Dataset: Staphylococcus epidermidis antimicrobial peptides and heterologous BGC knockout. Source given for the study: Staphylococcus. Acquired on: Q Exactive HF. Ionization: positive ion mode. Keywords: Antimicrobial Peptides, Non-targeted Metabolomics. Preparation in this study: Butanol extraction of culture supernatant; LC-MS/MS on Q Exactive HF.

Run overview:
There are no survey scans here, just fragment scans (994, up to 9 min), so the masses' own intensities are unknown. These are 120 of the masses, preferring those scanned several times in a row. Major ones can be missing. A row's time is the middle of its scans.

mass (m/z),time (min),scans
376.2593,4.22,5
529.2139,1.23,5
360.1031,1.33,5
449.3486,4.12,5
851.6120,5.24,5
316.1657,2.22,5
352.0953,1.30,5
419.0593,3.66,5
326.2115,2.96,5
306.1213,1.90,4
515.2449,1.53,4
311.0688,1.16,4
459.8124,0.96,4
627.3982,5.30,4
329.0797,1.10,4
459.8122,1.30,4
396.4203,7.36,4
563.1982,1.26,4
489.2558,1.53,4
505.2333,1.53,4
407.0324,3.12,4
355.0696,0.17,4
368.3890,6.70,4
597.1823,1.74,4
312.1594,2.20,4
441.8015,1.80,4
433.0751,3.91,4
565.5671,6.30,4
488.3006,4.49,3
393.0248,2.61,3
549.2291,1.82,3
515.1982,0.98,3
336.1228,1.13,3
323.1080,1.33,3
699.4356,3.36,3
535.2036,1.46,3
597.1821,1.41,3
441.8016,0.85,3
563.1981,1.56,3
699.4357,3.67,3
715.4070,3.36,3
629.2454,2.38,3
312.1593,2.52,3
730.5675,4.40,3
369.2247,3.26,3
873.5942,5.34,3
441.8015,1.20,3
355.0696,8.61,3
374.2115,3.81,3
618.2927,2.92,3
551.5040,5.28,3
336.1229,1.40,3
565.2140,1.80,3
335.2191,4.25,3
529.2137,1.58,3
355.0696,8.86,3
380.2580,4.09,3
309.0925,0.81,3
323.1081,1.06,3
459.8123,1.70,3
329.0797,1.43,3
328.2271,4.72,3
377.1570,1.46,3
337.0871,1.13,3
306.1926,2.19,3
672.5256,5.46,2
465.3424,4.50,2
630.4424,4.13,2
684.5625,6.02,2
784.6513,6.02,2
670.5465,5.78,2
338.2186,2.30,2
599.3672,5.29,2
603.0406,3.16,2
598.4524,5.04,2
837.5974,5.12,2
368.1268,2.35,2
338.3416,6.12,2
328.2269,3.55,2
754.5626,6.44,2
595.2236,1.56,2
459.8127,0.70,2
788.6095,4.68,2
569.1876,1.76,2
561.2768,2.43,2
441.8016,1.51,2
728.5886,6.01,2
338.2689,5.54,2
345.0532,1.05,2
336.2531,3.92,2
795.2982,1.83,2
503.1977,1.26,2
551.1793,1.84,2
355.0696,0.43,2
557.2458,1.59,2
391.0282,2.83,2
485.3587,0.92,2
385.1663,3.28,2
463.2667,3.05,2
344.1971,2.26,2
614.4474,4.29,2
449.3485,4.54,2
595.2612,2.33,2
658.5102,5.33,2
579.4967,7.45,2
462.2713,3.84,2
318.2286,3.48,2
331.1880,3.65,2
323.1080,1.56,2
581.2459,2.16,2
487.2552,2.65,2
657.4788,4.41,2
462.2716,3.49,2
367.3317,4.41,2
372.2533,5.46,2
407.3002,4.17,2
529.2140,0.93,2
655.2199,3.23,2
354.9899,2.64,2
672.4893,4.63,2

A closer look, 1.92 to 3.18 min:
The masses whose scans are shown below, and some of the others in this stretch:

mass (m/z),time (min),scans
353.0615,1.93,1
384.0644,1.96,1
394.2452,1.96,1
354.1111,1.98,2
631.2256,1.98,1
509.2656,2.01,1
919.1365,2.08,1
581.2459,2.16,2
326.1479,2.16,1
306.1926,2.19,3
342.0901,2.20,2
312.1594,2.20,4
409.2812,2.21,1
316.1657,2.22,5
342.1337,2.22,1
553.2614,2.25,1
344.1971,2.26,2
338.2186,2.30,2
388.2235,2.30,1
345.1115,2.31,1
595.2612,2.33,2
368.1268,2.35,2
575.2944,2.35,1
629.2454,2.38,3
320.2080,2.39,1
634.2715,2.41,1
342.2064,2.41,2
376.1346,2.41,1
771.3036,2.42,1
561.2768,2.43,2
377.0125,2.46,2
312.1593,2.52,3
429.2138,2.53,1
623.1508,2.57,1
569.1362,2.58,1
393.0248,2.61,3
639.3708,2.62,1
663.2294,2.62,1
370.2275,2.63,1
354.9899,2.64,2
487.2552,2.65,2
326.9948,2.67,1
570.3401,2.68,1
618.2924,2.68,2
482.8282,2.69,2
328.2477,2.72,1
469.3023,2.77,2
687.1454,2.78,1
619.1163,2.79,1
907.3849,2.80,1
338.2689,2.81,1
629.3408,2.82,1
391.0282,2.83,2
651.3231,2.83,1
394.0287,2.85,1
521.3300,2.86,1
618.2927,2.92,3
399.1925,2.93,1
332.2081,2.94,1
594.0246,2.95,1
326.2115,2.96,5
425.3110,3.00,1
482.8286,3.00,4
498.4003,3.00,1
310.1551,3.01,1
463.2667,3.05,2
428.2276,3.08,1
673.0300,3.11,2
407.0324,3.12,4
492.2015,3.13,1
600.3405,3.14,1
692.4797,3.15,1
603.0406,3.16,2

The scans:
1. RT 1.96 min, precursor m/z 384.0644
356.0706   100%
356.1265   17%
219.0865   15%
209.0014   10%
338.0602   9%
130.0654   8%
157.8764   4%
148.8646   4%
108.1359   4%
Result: Precursor loses CO to 356.0706. Low-mass fragments fit 130.0654 C9H8N+.

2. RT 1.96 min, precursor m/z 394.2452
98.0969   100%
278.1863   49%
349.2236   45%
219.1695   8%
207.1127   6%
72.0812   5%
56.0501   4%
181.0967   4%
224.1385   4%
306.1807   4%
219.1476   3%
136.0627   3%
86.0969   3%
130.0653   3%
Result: Precursor loses CH3NO to 349.2236. Low-mass fragments fit 98.0969 C6H12N+.

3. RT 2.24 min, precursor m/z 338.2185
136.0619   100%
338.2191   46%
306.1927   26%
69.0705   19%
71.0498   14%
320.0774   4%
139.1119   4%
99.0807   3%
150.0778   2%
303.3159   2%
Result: Tentative formulas, best first: C16H28N5O3+ 0.57. The first would be C16H27N5O3 as [M+H]+. Assuming C16H28N5O3+: assigned product ions: 306.1927 C15H24N5O2+, 136.0619 C5H6N5+, 71.0498 C4H7O+, 69.0705 C5H9+. Precursor loses CH4O to 306.1927.

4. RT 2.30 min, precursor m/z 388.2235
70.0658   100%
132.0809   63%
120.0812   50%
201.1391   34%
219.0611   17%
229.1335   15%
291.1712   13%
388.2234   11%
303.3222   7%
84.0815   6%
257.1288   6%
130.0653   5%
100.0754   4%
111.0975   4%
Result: Ion formula probably C21H30N3O4+. Class: Carboxylic acids and derivatives.
Assigned peaks: 388.2234 C21H30N3O4+ precursor; 291.1712 C16H23N2O3+ (loss of C5H7NO); 257.1288 C15H17N2O2+; 229.1335 C14H17N2O+; 201.1391 C13H17N2+; 132.0809 C9H10N+; 130.0653 C9H8N+; 120.0812 C8H10N+; 100.0754 C5H10NO+; 84.0815 C5H10N+; 70.0658 C4H8N+

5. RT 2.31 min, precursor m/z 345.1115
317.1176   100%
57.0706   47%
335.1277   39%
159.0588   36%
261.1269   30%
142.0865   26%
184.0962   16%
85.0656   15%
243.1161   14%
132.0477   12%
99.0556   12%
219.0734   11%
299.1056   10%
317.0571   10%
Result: Precursor loses CO to 317.1176. Low-mass fragments fit 142.0865 C7H12NO2+, 99.0556 C4H7N2O+.

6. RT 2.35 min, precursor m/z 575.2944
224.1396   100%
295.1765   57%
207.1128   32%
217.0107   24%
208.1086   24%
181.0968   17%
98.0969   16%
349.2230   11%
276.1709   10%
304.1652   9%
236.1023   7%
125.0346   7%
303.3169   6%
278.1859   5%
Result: Low-mass fragments fit 125.0346 C5H5N2O2+, 98.0969 C6H12N+.

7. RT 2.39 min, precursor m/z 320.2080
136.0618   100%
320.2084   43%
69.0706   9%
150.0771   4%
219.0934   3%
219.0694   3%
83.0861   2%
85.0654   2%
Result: Tentative formulas, best first: C16H26N5O2+ 0.22. Low-mass fragments fit 136.0618 C5H6N5+.

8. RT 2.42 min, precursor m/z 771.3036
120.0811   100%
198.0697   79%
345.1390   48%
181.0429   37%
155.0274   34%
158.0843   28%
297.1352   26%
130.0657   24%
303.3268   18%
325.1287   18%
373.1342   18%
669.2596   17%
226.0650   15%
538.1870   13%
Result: Low-mass fragments fit 130.0657 C9H8N+, 120.0811 C8H10N+.

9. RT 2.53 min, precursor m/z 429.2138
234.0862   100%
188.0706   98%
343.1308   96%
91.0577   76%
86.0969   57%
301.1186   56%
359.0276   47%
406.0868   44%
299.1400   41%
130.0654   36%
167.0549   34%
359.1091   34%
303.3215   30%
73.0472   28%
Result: Low-mass fragments fit 130.0654 C9H8N+, 86.0969 C5H12N+.

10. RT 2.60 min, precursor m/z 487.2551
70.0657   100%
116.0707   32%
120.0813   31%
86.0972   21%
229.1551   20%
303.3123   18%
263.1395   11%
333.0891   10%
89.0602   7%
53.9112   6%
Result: Ion formula probably C25H35N4O6+.
Structure candidates for C25H34N4O6 [M+H]+, most likely first: CC(C)CC(NC(=O)C(Cc1ccccc1)NC(=O)C1CCC(=O)N1)C(=O)N1CCCC1C(=O)O (in silico) 14%; something else 86%
Assigned peaks: 263.1395 C14H19N2O3+; 229.1551 C11H21N2O3+; 120.0813 C8H10N+; 116.0707 C5H10NO2+; 86.0972 C5H12N+; 70.0657 C4H8N+

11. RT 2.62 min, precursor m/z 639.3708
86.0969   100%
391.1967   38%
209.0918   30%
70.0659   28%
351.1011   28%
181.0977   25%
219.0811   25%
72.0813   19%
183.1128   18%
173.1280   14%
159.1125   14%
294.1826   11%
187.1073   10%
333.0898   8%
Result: Low-mass fragments fit 86.0969 C5H12N+, 72.0813 C4H10N+.

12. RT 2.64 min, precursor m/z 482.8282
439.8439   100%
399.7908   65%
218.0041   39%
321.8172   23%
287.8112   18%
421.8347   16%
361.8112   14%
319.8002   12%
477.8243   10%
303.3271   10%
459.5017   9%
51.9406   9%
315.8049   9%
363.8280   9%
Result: Reads as inorganic or metal-containing ion.

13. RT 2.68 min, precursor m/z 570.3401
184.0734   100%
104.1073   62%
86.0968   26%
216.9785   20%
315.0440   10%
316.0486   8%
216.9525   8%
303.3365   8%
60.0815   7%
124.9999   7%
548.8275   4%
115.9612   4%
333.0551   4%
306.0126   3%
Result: A weak lead: LPC 18:1;O3, C26H52NO10P, [M+H]+.
Assigned peaks: 216.9785 C6H4NO6P+•; 184.0734 C5H15NO4P+; 124.9999 C2H6O4P+; 104.1073 C5H14NO+; 86.0968 C5H12N+; 60.0815 C3H10N+

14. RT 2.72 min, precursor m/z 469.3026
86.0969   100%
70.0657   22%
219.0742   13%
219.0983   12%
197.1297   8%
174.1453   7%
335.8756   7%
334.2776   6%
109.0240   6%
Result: Low-mass fragments fit 86.0969 C5H12N+, 70.0657 C4H8N+.

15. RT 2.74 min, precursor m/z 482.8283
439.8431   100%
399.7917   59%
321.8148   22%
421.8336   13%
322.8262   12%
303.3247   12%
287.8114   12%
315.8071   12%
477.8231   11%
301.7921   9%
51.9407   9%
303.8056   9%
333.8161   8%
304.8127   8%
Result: Reads as inorganic or metal-containing ion.

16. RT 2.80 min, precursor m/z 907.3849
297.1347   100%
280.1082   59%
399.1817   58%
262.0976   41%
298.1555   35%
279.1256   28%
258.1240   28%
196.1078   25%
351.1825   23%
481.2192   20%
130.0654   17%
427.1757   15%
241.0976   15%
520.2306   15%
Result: Low-mass fragments fit 130.0654 C9H8N+.

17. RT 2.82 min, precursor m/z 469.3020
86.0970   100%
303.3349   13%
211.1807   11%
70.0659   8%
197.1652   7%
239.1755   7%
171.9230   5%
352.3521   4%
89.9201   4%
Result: Tentative formulas, best first: C23H41N4O6+ 0.13. Low-mass fragments fit 86.0970 C5H12N+.

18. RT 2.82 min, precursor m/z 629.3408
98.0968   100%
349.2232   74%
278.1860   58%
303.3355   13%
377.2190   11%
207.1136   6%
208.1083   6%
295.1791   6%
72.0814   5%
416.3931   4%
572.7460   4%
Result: Tentative formulas, best first: C32H50N2NaO9+ 0.14. Low-mass fragments fit 98.0968 C6H12N+.

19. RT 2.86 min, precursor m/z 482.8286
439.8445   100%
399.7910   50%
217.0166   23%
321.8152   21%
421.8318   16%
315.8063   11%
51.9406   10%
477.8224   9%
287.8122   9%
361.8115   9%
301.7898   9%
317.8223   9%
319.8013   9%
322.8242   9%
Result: Reads as inorganic or metal-containing ion.

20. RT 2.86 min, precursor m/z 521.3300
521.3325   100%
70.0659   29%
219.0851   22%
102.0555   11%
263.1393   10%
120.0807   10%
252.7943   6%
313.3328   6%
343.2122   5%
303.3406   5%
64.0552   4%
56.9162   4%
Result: Low-mass fragments fit 120.0807 C8H10N+, 102.0555 C4H8NO2+.

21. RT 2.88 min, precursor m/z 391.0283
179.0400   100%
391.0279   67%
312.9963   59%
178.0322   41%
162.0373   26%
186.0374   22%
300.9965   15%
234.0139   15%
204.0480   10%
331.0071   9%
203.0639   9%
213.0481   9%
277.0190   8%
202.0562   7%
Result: Tentative formulas, best first: C15H17Cl2N2O4S+ 0.24.

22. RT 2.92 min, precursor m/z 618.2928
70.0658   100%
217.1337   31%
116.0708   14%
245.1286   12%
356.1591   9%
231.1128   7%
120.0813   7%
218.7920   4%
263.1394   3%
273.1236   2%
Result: C33H40N5O7+; most likely C33H39N5O7 as [M+H]+. No structure assigned.
Structure candidates for C33H39N5O7 [M+H]+, most likely first: O=C1CCC(C(=O)NC(Cc2ccccc2)C(=O)N2CCCC2C(=O)NC(Cc2ccccc2)C(=O)N2CCCC2C(=O)O)N1 (in silico) 12%; CC(O)C(=O)NC(Cc1c[nH]c2ccccc12)C(=O)N1CCCC1C(=O)NC(Cc1ccccc1)C(=O)N1CCCC1C(=O)O (in silico) 8%; something else 80%
Assigned peaks: 245.1286 C14H17N2O2+; 231.1128 C13H15N2O2+; 217.1337 C13H17N2O+; 120.0813 C8H10N+; 116.0708 C5H10NO2+; 70.0658 C4H8N+

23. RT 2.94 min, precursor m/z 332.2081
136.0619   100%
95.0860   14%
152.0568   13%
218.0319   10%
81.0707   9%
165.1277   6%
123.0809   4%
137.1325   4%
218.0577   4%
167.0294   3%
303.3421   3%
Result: Tentative formulas, best first: C17H26N5O2+ 0.43. Low-mass fragments fit 165.1277 C11H17O+, 136.0619 C5H6N5+, 95.0860 C7H11+.

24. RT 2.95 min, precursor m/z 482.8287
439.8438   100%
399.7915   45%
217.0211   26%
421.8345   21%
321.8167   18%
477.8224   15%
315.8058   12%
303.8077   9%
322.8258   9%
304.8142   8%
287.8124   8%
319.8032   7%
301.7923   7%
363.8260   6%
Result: Reads as inorganic or metal-containing ion.

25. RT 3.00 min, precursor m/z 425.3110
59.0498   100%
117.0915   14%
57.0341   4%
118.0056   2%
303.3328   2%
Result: C21H44O8, seen as [M+H]+; assigned to PPG (7), CC(O)COC(C)COC(C)COC(C)COC(C)COC(C)COC(C)CO.
Structure candidates for C21H44O8 [M+H]+, most likely first: PPG (7), CC(O)COC(C)COC(C)COC(C)COC(C)COC(C)COC(C)CO 97%; something else 3%
Assigned peaks: 117.0915 C6H13O2+; 59.0498 C3H7O+; 57.0341 C3H5O+

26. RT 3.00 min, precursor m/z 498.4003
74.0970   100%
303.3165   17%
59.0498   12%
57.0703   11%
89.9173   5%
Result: Low-mass fragments fit 74.0970 C4H12N+, 57.0703 C4H9+.

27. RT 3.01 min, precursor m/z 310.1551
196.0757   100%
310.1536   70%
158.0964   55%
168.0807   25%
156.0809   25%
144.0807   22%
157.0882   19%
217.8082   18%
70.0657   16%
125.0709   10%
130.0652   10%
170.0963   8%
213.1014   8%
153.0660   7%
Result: Tentative formulas, best first: C18H20N3O2+ 0.76. The first would be C18H19N3O2 as [M+H]+. Assuming C18H20N3O2+: assigned ions: 196.0757 C13H10NO+, 170.0963 C12H12N+, 168.0807 C12H10N+, 158.0964 C11H12N+, 156.0809 C11H10N+, 153.0660 C7H9N2O2+, 144.0807 C10H10N+, 130.0652 C9H8N+, 125.0709 C6H9N2O+, 70.0657 C4H8N+.

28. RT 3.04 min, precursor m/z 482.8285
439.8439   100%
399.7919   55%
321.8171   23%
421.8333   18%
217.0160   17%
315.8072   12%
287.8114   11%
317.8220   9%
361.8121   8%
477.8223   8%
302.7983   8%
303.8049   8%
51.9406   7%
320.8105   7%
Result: Reads as inorganic or metal-containing ion.

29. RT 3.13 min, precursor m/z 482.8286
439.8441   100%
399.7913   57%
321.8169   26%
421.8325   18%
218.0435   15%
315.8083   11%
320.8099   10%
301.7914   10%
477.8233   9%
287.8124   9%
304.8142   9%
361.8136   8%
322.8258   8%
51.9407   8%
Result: Reads as inorganic or metal-containing ion.

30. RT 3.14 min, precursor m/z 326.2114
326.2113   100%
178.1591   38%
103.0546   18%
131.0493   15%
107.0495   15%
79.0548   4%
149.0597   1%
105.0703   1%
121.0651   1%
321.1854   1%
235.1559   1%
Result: The ion is C21H28NO2+. Class: Phenylpropanoic acids.
Assigned peaks: 326.2113 C21H28NO2+ precursor; 178.1591 C12H20N+; 131.0493 C9H7O+; 107.0495 C7H7O+; 103.0546 C8H7+; 79.0548 C6H7+

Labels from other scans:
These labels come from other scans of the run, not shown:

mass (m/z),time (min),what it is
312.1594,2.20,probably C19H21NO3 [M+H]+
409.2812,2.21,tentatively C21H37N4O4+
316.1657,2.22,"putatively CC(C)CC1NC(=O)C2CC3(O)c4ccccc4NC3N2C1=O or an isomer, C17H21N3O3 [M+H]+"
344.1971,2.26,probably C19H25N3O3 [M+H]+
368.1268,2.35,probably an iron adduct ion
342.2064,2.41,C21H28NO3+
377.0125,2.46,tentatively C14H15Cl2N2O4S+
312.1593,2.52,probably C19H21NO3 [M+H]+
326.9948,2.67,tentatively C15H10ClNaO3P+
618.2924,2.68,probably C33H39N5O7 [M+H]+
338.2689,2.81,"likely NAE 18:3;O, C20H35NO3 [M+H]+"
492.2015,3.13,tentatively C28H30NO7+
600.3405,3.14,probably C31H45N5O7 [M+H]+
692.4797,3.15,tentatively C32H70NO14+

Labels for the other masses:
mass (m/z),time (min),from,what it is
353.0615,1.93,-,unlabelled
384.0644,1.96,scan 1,unlabelled
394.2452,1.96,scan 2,unlabelled
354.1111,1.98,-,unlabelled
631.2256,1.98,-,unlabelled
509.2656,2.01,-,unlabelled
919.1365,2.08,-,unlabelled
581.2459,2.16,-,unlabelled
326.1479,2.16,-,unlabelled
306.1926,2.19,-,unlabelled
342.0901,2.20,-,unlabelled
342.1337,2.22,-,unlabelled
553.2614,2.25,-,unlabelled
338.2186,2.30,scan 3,unlabelled
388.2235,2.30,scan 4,tentatively C21H30N3O4+
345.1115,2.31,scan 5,unlabelled
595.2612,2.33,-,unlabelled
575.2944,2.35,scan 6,unlabelled
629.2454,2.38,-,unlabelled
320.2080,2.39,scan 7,unlabelled
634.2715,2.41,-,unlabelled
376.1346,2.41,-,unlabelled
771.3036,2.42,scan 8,unlabelled
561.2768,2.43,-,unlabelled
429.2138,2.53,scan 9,unlabelled
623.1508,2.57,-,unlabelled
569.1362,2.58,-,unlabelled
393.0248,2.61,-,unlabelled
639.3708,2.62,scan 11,unlabelled
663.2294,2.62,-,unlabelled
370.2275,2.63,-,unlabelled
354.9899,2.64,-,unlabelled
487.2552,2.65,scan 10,tentatively C25H35N4O6+
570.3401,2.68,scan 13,"tentatively LPC 18:1;O3, C26H52NO10P [M+H]+"
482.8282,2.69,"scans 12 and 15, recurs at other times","probably an inorganic or metal-containing ion (perhaps background, or a peak's tail)"
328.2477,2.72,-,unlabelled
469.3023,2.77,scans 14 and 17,unlabelled
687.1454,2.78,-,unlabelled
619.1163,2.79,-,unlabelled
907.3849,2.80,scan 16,unlabelled
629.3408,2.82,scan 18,unlabelled
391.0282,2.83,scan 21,unlabelled
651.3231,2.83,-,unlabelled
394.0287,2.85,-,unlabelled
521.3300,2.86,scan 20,unlabelled
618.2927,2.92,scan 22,probably C33H39N5O7 [M+H]+
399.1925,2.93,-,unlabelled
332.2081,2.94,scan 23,unlabelled
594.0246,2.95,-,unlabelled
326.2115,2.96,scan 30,C21H28NO2+
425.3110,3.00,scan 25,"PPG (7), C21H44O8 [M+H]+, usually a lab contaminant"
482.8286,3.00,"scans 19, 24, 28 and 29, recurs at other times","probably an inorganic or metal-containing ion (perhaps background, or a peak's tail)"
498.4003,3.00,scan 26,unlabelled
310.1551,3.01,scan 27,unlabelled
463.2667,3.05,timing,"probably [M+K]+ of the molecule that gives 425.3110 (PPG (7)), usually a lab contaminant"
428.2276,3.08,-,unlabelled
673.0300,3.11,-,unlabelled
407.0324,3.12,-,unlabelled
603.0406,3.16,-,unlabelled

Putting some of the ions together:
- At 3.00 min, 2 masses probably come from one molecule, PPG (7) (C21H44O8), usually a lab contaminant: 425.3110 [M+H]+ and 463.2667 [M+K]+.